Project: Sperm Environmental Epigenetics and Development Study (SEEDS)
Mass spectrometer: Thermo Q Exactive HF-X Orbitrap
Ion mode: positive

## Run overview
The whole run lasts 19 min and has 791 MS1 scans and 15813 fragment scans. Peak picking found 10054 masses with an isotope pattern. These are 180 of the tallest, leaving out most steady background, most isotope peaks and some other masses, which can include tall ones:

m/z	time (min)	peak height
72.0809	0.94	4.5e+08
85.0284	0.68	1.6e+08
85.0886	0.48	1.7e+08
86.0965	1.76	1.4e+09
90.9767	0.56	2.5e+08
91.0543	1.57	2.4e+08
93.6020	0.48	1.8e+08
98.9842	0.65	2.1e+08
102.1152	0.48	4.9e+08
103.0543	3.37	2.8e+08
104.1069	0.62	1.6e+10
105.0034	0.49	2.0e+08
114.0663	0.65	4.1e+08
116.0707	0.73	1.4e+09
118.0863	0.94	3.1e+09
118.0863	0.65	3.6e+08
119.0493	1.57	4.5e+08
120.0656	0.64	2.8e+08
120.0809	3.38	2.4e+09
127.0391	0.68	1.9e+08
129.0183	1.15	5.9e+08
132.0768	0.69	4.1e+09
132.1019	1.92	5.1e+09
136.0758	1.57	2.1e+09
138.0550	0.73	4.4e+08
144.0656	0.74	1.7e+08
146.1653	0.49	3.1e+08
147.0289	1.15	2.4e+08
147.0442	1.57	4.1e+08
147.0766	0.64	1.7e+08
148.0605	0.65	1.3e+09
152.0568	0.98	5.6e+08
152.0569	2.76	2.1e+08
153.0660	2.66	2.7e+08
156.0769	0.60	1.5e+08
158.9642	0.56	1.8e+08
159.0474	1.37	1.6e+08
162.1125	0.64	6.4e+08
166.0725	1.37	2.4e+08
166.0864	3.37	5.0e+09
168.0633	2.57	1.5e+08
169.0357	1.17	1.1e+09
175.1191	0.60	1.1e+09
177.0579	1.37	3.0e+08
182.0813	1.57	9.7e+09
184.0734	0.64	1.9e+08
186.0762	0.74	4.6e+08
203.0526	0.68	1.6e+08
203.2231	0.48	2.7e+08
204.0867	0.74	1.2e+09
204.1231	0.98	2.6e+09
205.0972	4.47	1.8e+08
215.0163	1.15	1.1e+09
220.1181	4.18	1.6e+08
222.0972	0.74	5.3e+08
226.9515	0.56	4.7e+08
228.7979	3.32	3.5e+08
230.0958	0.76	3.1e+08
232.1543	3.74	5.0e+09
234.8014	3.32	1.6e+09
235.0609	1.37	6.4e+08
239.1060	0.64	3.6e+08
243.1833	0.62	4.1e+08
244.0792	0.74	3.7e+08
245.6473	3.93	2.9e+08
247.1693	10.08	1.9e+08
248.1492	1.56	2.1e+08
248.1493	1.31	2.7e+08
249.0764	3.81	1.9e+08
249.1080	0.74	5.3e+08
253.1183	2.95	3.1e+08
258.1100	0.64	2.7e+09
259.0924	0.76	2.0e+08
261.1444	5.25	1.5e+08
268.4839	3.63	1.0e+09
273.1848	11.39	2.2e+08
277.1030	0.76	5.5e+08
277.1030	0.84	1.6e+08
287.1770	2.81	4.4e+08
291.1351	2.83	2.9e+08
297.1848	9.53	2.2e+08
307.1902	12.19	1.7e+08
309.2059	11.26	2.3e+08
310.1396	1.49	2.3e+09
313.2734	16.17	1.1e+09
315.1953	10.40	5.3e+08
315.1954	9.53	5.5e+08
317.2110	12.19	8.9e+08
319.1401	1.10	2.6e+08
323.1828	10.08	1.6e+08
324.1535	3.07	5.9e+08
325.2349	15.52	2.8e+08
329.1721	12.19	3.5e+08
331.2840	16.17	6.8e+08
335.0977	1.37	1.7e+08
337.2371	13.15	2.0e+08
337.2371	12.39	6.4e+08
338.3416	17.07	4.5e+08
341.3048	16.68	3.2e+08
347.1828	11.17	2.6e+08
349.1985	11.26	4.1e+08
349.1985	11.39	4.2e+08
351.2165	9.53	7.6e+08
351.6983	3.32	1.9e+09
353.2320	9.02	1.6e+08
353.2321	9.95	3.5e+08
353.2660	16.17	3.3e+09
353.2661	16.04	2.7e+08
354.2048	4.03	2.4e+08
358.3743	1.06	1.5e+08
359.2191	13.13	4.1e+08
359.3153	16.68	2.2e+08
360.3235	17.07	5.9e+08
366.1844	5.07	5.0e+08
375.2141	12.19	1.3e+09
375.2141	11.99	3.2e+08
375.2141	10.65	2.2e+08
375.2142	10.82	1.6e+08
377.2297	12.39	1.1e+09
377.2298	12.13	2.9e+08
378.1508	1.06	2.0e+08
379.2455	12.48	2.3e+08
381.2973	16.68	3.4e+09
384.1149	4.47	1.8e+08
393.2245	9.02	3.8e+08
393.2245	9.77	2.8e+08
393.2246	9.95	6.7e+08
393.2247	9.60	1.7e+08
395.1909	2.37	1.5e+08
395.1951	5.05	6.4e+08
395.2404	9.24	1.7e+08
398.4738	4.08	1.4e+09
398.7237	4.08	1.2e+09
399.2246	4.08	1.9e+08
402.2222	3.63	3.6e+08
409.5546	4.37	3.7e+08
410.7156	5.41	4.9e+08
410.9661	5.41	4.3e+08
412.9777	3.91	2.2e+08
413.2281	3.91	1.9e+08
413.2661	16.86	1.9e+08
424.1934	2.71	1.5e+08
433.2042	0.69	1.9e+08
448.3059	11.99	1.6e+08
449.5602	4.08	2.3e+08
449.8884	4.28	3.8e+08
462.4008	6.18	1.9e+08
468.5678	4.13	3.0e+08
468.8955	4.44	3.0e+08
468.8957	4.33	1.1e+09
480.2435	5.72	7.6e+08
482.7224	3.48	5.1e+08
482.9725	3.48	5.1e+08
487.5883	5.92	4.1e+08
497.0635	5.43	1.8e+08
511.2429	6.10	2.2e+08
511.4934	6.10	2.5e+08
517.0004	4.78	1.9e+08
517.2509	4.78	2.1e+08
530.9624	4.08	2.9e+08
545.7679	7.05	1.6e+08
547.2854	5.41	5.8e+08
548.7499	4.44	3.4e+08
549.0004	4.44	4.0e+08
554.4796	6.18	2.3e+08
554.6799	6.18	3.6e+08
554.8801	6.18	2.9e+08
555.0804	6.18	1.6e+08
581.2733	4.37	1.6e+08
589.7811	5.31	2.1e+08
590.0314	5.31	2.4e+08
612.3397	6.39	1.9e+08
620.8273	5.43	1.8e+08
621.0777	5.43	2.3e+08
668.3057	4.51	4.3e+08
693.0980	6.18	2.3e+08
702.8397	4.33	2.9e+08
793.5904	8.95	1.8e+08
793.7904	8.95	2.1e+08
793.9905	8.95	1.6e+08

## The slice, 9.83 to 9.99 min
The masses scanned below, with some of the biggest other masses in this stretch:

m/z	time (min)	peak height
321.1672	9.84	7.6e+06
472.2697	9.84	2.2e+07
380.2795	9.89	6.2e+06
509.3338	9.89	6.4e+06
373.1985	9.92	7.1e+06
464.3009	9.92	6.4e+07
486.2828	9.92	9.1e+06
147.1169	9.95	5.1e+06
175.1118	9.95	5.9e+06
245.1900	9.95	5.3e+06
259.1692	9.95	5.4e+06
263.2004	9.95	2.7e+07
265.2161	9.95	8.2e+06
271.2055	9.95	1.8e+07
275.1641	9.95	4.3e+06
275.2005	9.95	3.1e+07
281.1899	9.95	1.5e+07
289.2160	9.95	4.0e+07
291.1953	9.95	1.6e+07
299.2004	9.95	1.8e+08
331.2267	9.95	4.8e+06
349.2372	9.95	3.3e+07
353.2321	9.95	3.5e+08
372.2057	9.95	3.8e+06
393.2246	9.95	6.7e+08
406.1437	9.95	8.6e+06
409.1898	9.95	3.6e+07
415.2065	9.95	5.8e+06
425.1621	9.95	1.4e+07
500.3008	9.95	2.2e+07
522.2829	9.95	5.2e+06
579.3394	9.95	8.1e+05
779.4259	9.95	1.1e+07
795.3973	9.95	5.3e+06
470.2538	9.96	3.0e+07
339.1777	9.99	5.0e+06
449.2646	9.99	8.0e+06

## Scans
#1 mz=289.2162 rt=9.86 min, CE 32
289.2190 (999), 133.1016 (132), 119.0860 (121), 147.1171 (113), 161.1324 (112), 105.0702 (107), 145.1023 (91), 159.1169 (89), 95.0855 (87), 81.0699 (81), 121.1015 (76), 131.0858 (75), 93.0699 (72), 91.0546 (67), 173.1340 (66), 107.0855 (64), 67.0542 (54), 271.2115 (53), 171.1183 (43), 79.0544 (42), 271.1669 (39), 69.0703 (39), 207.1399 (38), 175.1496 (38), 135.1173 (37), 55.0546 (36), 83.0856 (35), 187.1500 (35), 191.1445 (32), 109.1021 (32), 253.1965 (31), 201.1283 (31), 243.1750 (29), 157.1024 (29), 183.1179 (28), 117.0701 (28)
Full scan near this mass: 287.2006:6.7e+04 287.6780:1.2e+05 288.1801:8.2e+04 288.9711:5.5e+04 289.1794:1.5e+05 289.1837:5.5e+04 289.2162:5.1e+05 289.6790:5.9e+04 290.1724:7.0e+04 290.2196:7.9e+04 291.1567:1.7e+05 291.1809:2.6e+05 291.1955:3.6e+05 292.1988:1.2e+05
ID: Neutral losses: 2 H2O to 253.1965, C2H6O to 243.1750. Formula candidates: C19H29O2+, score 0.85. If C19H29O2+: fragments: 243.1750 C17H23O+, 201.1283 C14H17O+, 161.1324 C12H17+, 159.1169 C12H15+, 147.1171 C11H15+, 145.1023 C11H13+, 135.1173 C10H15+, 133.1016 C10H13+, 131.0858 C10H11+, 121.1015 C9H13+, 119.0860 C9H11+, 117.0701 C9H9+, 109.1021 C8H13+, 107.0855 C8H11+, 105.0702 C8H9+, 95.0855 C7H11+, 93.0699 C7H9+, 91.0546 C7H7+, 83.0856 C6H11+, 81.0699 C6H9+, 79.0544 C6H7+, 69.0703 C5H9+, 67.0542 C5H7+, 55.0546 C4H7+.

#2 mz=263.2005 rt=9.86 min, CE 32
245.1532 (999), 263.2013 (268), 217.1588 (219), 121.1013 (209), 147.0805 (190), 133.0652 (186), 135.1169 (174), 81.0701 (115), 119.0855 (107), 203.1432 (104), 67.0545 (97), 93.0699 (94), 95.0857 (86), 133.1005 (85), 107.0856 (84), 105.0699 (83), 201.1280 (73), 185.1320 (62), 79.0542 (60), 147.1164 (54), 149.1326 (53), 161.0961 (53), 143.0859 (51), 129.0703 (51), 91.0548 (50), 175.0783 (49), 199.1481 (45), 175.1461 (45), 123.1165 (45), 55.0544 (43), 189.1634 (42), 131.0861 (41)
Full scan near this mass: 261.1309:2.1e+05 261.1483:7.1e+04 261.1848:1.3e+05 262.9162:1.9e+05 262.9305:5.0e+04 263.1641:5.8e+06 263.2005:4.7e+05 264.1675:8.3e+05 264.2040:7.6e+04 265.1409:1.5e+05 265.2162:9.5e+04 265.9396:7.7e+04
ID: Tentative composition C17H27O2+. The spectrum may be mixed.
Assigned peaks:
55.0544 C4H7+
67.0545 C5H7+
79.0542 C6H7+
81.0701 C6H9+
91.0548 C7H7+
93.0699 C7H9+
95.0857 C7H11+
105.0699 C8H9+
107.0856 C8H11+
119.0855 C9H11+
121.1013 C9H13+
123.1165 C9H15+
129.0703 C10H9+
131.0861 C10H11+
133.0652 C9H9O+
133.1005 C10H13+
135.1169 C10H15+
143.0859 C11H11+
147.0805 C10H11O+
147.1164 C11H15+
149.1326 C11H17+
161.0961 C11H13O+
185.1320 C14H17+
189.1634 C14H21+ (loss of C3H6O2)
199.1481 C15H19+
201.1280 C14H17O+
203.1432 C14H19O+ (loss of C3H8O)
217.1588 C15H21O+ (loss of C2H6O)
263.2013 C17H27O2+ precursor

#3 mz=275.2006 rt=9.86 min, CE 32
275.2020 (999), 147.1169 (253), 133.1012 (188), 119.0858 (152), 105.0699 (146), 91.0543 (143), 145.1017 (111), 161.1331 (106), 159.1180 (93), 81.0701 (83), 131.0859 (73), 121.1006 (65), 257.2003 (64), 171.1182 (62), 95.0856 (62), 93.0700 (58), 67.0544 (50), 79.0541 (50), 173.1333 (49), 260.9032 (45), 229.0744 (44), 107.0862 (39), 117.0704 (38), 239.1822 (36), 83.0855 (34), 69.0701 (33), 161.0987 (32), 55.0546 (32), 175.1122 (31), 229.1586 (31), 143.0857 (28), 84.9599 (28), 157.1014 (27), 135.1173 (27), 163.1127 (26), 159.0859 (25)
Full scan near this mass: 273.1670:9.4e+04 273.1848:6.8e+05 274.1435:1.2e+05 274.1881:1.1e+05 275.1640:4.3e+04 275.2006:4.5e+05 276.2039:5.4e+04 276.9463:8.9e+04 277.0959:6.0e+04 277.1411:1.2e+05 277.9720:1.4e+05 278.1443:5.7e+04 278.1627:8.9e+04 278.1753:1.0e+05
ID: Composition C18H27O2+; not identified further. Likely class: Fatty Acyls.
Assigned peaks:
55.0546 C4H7+
67.0544 C5H7+
69.0701 C5H9+
79.0541 C6H7+
81.0701 C6H9+
83.0855 C6H11+
91.0543 C7H7+
93.0700 C7H9+
95.0856 C7H11+
105.0699 C8H9+
107.0862 C8H11+
117.0704 C9H9+
119.0858 C9H11+
121.1006 C9H13+
131.0859 C10H11+
133.1012 C10H13+
135.1173 C10H15+
143.0857 C11H11+
145.1017 C11H13+
147.1169 C11H15+
157.1014 C12H13+
161.1331 C12H17+
163.1127 C11H15O+
173.1333 C13H17+
175.1122 C12H15O+
229.1586 C16H21O+ (loss of C2H6O)
275.2020 C18H27O2+ precursor

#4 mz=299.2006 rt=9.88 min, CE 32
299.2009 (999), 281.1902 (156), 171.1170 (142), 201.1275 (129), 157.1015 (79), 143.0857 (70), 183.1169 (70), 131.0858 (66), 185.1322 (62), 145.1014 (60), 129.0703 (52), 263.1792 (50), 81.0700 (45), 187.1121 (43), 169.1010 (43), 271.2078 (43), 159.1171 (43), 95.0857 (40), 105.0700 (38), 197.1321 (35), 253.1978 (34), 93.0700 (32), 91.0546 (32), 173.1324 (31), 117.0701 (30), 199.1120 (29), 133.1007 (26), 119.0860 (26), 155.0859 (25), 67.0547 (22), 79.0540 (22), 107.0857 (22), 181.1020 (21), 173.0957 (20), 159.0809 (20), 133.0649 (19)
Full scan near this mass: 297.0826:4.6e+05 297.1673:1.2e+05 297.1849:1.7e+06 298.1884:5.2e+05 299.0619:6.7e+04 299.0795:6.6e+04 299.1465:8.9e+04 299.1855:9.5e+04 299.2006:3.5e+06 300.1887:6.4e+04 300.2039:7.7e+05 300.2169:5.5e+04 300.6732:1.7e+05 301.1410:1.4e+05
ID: Composition C20H27O2+; not identified further.
Assigned peaks:
67.0547 C5H7+
79.0540 C6H7+
81.0700 C6H9+
91.0546 C7H7+
93.0700 C7H9+
95.0857 C7H11+
105.0700 C8H9+
107.0857 C8H11+
117.0701 C9H9+
119.0860 C9H11+
129.0703 C10H9+
131.0858 C10H11+
133.0649 C9H9O+
133.1007 C10H13+
143.0857 C11H11+
145.1014 C11H13+
155.0859 C12H11+
157.1015 C12H13+
159.0809 C11H11O+
159.1171 C12H15+
169.1010 C13H13+
171.1170 C13H15+
173.0957 C12H13O+
173.1324 C13H17+
181.1020 C14H13+
183.1169 C14H15+
185.1322 C14H17+
187.1121 C13H15O+
197.1321 C15H17+
199.1120 C14H15O+
201.1275 C14H17O+ (loss of C6H10O)
263.1792 C20H23+ (loss of 2 H2O)
281.1902 C20H25O+ (loss of H2O)
299.2009 C20H27O2+ precursor

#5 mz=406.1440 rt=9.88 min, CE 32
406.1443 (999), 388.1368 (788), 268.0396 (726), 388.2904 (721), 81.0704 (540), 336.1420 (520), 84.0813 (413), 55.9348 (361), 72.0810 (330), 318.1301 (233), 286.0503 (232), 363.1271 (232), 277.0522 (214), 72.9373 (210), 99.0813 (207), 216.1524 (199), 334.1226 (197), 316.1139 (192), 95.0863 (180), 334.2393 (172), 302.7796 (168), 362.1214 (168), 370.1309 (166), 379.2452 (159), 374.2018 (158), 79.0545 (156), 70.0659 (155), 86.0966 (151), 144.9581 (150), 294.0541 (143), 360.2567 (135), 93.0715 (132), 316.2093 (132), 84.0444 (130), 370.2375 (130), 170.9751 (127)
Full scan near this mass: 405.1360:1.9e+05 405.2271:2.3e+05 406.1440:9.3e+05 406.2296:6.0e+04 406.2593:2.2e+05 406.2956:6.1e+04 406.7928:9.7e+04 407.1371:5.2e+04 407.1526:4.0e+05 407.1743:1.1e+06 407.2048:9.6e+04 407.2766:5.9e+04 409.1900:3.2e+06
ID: Likely iron adduct ion: FeC17H33NO4Cl+. A better scan would help confirm this.

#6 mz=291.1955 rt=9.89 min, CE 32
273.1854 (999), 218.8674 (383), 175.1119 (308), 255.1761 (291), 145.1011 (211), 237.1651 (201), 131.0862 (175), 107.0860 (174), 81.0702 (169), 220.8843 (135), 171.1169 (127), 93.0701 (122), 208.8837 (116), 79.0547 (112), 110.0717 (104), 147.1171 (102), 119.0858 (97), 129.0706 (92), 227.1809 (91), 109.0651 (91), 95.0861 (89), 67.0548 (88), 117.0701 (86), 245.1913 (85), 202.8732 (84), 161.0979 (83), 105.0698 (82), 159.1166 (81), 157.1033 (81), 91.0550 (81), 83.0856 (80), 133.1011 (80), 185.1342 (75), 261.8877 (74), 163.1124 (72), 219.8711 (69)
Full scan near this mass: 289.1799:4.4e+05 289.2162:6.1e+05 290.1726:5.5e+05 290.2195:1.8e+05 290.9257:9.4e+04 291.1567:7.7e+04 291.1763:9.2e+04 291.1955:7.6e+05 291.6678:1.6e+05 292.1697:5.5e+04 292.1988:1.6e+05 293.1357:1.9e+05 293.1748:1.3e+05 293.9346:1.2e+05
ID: Neutral losses: H2O to 273.1854, 3 H2O to 237.1651. By mass alone: 171.1169 C13H15+, 163.1124 C11H15O+, 159.1166 C12H15+, 147.1171 C11H15+, 145.1011 C11H13+, 133.1011 C10H13+, 131.0862 C10H11+, 129.0706 C10H9+, 119.0858 C9H11+, 117.0701 C9H9+, 109.0651 C7H9O+, 107.0860 C8H11+, 105.0698 C8H9+, 95.0861 C7H11+, 93.0701 C7H9+, 83.0856 C6H11+, 81.0702 C6H9+, 79.0547 C6H7+, 67.0548 C5H7+.

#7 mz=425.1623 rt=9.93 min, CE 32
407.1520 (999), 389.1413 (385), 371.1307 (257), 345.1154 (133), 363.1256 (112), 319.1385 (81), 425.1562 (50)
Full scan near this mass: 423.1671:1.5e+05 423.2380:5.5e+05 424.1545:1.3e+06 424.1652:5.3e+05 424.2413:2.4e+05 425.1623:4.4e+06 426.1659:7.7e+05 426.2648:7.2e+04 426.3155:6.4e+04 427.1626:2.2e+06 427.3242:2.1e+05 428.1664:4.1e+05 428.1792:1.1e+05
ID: Neutral losses: H2O to 407.1520, 2 H2O to 389.1413, 3 H2O to 371.1307.

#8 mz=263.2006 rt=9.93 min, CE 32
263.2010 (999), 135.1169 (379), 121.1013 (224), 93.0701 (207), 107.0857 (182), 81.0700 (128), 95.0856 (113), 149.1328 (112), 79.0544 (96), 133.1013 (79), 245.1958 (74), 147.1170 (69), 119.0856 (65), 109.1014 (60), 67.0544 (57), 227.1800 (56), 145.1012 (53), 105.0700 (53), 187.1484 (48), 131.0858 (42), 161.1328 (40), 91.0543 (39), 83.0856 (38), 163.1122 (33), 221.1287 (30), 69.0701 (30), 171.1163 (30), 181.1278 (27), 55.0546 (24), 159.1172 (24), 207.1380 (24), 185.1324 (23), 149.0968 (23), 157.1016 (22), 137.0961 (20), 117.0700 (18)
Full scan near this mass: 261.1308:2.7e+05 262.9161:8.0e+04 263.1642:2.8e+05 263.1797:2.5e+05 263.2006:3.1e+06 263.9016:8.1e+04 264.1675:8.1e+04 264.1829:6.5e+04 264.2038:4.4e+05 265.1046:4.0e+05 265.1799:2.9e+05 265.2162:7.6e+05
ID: A weak lead: FA 17:3;O, C17H28O3, [M+H-H2O]+.
Assigned peaks:
55.0546 C4H7+
67.0544 C5H7+
69.0701 C5H9+
79.0544 C6H7+
81.0700 C6H9+
83.0856 C6H11+
91.0543 C7H7+
93.0701 C7H9+
95.0856 C7H11+
105.0700 C8H9+
107.0857 C8H11+
109.1014 C8H13+
117.0700 C9H9+
119.0856 C9H11+
121.1013 C9H13+
131.0858 C10H11+
133.1013 C10H13+
135.1169 C10H15+
137.0961 C9H13O+
145.1012 C11H13+
147.1170 C11H15+
149.0968 C10H13O+
149.1328 C11H17+
159.1172 C12H15+
161.1328 C12H17+
163.1122 C11H15O+
185.1324 C14H17+
187.1484 C14H19+ (loss of C3H8O2)
207.1380 C13H19O2+ (loss of C4H8)
227.1800 C17H23+ (loss of 2 H2O)
263.2010 C17H27O2+ precursor

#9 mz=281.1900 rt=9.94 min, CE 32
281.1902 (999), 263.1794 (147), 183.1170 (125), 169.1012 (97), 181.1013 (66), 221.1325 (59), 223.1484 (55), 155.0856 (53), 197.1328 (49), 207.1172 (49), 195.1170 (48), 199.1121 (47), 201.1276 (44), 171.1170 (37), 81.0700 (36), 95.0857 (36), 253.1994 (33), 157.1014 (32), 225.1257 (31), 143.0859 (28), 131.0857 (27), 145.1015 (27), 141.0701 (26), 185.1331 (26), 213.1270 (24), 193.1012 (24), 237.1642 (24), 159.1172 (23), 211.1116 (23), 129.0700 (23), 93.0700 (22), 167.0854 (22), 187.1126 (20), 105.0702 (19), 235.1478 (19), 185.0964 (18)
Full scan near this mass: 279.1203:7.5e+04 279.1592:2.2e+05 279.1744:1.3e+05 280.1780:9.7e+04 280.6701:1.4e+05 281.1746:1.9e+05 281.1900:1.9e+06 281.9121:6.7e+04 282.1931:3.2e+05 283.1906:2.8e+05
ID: Composition C20H25O+; not identified further.
Assigned peaks:
81.0700 C6H9+
93.0700 C7H9+
95.0857 C7H11+
105.0702 C8H9+
129.0700 C10H9+
131.0857 C10H11+
141.0701 C11H9+
143.0859 C11H11+
145.1015 C11H13+
155.0856 C12H11+
157.1014 C12H13+
159.1172 C12H15+
167.0854 C13H11+
169.1012 C13H13+
171.1170 C13H15+
181.1013 C14H13+
183.1170 C14H15+ (loss of C6H10O)
185.0964 C13H13O+ (loss of C7H12)
185.1331 C14H17+ (loss of C6H8O)
187.1126 C13H15O+ (loss of C7H10)
193.1012 C15H13+ (loss of C5H12O)
195.1170 C15H15+ (loss of C5H10O)
197.1328 C15H17+ (loss of C5H8O)
199.1121 C14H15O+ (loss of C6H10)
201.1276 C14H17O+ (loss of C6H8)
207.1172 C16H15+ (loss of C4H10O)
211.1116 C15H15O+ (loss of C5H10)
213.1270 C15H17O+ (loss of C5H8)
221.1325 C17H17+ (loss of C3H8O)
223.1484 C17H19+ (loss of C3H6O)
235.1478 C18H19+ (loss of C2H6O)
237.1642 C18H21+ (loss of C2H4O)
263.1794 C20H23+ (loss of H2O)
281.1902 C20H25O+ precursor

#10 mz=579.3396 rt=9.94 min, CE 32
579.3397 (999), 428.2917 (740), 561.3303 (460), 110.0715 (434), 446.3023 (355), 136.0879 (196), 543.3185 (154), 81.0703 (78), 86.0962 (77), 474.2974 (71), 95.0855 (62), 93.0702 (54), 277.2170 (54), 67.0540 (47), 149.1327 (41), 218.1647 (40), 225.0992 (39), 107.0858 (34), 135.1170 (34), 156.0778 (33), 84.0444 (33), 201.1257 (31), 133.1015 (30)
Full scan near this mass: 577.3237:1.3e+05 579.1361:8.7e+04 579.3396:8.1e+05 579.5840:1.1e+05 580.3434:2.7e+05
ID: Likely formula C29H46N4O8 ([M+H]+, ion C29H47N4O8+).
Assigned peaks:
67.0540 C5H7+
81.0703 C6H9+
84.0444 C4H6NO+
86.0962 C5H12N+
93.0702 C7H9+
95.0855 C7H11+
107.0858 C8H11+
110.0715 C5H8N3+
133.1015 C10H13+
135.1170 C10H15+
136.0879 C7H10N3+
149.1327 C11H17+
156.0778 C6H10N3O2+
218.1647 C13H20N3+
225.0992 C9H13N4O3+
277.2170 C18H29O2+
428.2917 C25H38N3O3+
446.3023 C25H40N3O4+
474.2974 C26H40N3O5+
543.3185 C29H43N4O6+ (loss of 2 H2O)
561.3303 C29H45N4O7+ (loss of H2O)
579.3397 C29H47N4O8+ precursor

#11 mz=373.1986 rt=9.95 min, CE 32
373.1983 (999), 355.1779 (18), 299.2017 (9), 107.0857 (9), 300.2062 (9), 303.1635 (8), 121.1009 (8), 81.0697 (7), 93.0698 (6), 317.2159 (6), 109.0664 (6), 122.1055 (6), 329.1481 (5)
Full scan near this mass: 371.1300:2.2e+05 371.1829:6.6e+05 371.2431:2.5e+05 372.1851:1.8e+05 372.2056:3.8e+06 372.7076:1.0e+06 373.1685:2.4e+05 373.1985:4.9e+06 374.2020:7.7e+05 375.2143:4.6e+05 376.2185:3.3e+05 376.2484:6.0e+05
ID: Tentative composition C20H30NaO5+.
Assigned peaks:
81.0697 C6H9+
93.0698 C7H9+
107.0857 C8H11+
121.1009 C9H13+
299.2017 C20H27O2+
300.2062 C18H29NaO2+•
373.1983 C20H30NaO5+ precursor

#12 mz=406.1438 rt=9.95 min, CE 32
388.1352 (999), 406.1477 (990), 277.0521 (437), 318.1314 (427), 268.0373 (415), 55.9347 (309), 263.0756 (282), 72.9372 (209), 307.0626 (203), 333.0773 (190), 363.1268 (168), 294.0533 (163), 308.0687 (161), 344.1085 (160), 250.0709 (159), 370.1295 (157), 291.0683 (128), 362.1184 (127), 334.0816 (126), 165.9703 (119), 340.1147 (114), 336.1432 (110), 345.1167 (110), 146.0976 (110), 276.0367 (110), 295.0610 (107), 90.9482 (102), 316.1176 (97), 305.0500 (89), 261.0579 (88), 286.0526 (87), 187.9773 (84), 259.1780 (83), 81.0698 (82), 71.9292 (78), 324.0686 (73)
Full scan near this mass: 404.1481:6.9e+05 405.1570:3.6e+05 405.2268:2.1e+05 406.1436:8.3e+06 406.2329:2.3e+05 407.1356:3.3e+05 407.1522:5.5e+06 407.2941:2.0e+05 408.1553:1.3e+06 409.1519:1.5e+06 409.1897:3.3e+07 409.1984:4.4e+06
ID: Likely iron adduct ion: FeC17H33NO4Cl+. A better scan would help confirm this.

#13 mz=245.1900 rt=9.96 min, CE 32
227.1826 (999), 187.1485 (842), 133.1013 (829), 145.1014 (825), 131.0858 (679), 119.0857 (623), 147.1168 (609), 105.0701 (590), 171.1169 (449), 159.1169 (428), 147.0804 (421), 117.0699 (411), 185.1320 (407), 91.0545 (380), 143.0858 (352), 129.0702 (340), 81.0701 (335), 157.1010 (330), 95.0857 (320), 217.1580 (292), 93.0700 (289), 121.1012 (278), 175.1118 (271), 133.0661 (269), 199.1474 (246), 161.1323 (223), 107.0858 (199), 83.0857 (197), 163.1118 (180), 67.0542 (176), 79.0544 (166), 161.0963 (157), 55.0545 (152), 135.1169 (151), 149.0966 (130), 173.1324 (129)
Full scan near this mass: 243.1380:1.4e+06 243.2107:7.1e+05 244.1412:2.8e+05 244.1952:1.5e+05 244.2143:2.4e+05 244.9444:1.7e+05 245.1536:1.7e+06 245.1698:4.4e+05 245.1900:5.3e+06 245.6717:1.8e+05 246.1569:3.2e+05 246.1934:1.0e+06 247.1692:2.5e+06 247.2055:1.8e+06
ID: Neutral losses: C2H4 to 217.1580, C2H6O to 199.1474. By mass alone: 173.1324 C13H17+, 171.1169 C13H15+, 163.1118 C11H15O+, 161.1323 C12H17+, 159.1169 C12H15+, 157.1010 C12H13+, 149.0966 C10H13O+, 147.1168 C11H15+, 145.1014 C11H13+, 143.0858 C11H11+, 135.1169 C10H15+, 133.1013 C10H13+, 131.0858 C10H11+, 129.0702 C10H9+, 121.1012 C9H13+, 119.0857 C9H11+, 117.0699 C9H9+, 107.0858 C8H11+, 105.0701 C8H9+, 95.0857 C7H11+, 93.0700 C7H9+, 91.0545 C7H7+, 83.0857 C6H11+, 81.0701 C6H9+, 79.0544 C6H7+, 67.0542 C5H7+, 55.0545 C4H7+.

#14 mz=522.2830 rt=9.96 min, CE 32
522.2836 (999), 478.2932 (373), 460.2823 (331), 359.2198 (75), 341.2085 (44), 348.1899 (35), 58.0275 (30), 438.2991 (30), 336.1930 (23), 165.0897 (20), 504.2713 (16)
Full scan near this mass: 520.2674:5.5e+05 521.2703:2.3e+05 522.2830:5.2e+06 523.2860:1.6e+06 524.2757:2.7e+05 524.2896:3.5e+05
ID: Likely formula C29H41NO6 ([M+Na]+, ion C29H41NNaO6+).
Assigned peaks:
165.0897 C8H14NaO2+
336.1930 C20H27NNaO2+
341.2085 C20H30NaO3+
359.2198 C20H32NaO4+
438.2991 C26H41NNaO3+ (loss of C3O3)
460.2823 C28H39NNaO3+ (loss of CH2O3)
478.2932 C28H41NNaO4+ (loss of CO2)
504.2713 C29H39NNaO5+ (loss of H2O)
522.2836 C29H41NNaO6+ precursor

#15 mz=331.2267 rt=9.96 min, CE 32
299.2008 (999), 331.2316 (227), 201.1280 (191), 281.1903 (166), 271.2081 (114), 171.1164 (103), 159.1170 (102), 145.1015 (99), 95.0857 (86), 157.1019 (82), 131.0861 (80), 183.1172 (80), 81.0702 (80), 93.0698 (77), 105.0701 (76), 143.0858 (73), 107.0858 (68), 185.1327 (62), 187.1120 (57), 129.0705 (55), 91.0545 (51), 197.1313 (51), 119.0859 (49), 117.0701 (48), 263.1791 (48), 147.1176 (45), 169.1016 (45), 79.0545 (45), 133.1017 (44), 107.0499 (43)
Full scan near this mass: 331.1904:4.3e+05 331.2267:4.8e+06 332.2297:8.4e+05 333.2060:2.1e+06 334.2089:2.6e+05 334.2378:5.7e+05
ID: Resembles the [M+H]+ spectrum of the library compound (CCCCC=CC=CC1=C(C=CCCCCC(=O)O)CCC1=O, m/z 317.2111); the precursor differs by +CH2. Likely C21H30O3, observed as [M+H]+. Likely change: one more CH2 (methylated form or homolog). The scaffold is a hypothesis.
Assigned peaks:
79.0545 C6H7+
81.0702 C6H9+
91.0545 C7H7+
93.0698 C7H9+
95.0857 C7H11+
105.0701 C8H9+
107.0499 C7H7O+
107.0858 C8H11+
117.0701 C9H9+
119.0859 C9H11+
129.0705 C10H9+
131.0861 C10H11+
133.1017 C10H13+
143.0858 C11H11+
145.1015 C11H13+
157.1019 C12H13+
159.1170 C12H15+
169.1016 C13H13+
171.1164 C13H15+
183.1172 C14H15+
185.1327 C14H17+
187.1120 C13H15O+
201.1280 C14H17O+
281.1903 C20H25O+
299.2008 C20H27O2+ (loss of CH4O)

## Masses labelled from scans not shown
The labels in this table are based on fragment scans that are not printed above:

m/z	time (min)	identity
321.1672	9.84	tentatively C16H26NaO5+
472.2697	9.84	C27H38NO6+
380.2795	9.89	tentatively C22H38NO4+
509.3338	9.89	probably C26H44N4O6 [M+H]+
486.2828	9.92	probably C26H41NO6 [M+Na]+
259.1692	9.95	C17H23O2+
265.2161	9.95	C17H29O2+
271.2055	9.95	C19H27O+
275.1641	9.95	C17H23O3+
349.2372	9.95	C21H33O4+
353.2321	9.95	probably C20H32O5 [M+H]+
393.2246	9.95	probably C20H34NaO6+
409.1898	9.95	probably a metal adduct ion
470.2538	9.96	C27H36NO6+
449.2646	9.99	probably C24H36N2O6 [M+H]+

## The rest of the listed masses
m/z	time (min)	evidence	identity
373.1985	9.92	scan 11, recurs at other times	tentatively C20H30NaO5+ (perhaps background, or a peak's tail)
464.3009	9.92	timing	probably [M+H]+ of the molecule that gives 486.2828 (C26H41NO6)
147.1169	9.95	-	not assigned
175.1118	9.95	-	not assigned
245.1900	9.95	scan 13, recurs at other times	not assigned (perhaps background, or a peak's tail)
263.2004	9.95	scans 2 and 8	tentatively FA 17:3;O, C17H28O3 [M+H-H2O]+
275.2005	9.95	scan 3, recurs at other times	C18H27O2+ (perhaps background, or a peak's tail)
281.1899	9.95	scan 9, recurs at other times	C20H25O+ (perhaps background, or a peak's tail)
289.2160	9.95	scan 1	not assigned
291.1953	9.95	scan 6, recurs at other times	not assigned (perhaps background, or a peak's tail)
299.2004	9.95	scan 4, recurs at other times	C20H27O2+ (perhaps background, or a peak's tail)
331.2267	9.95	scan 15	probably C21H30O3 [M+H]+
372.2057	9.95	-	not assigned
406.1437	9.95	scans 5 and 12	probably an iron adduct ion
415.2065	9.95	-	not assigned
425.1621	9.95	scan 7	not assigned
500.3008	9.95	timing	probably [M+H]+ of the molecule that gives 522.2829 (C29H41NO6)
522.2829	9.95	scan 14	probably C29H41NO6 [M+Na]+
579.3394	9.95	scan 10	probably C29H46N4O8 [M+H]+
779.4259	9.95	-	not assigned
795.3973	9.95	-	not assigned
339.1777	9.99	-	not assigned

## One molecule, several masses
- At 9.92 min, 2 masses probably come from one molecule, C26H41NO6: 486.2828 [M+Na]+ and 464.3009 [M+H]+.
- At 9.95 min, 2 masses probably come from one molecule, C29H41NO6: 522.2829 [M+Na]+ and 500.3008 [M+H]+.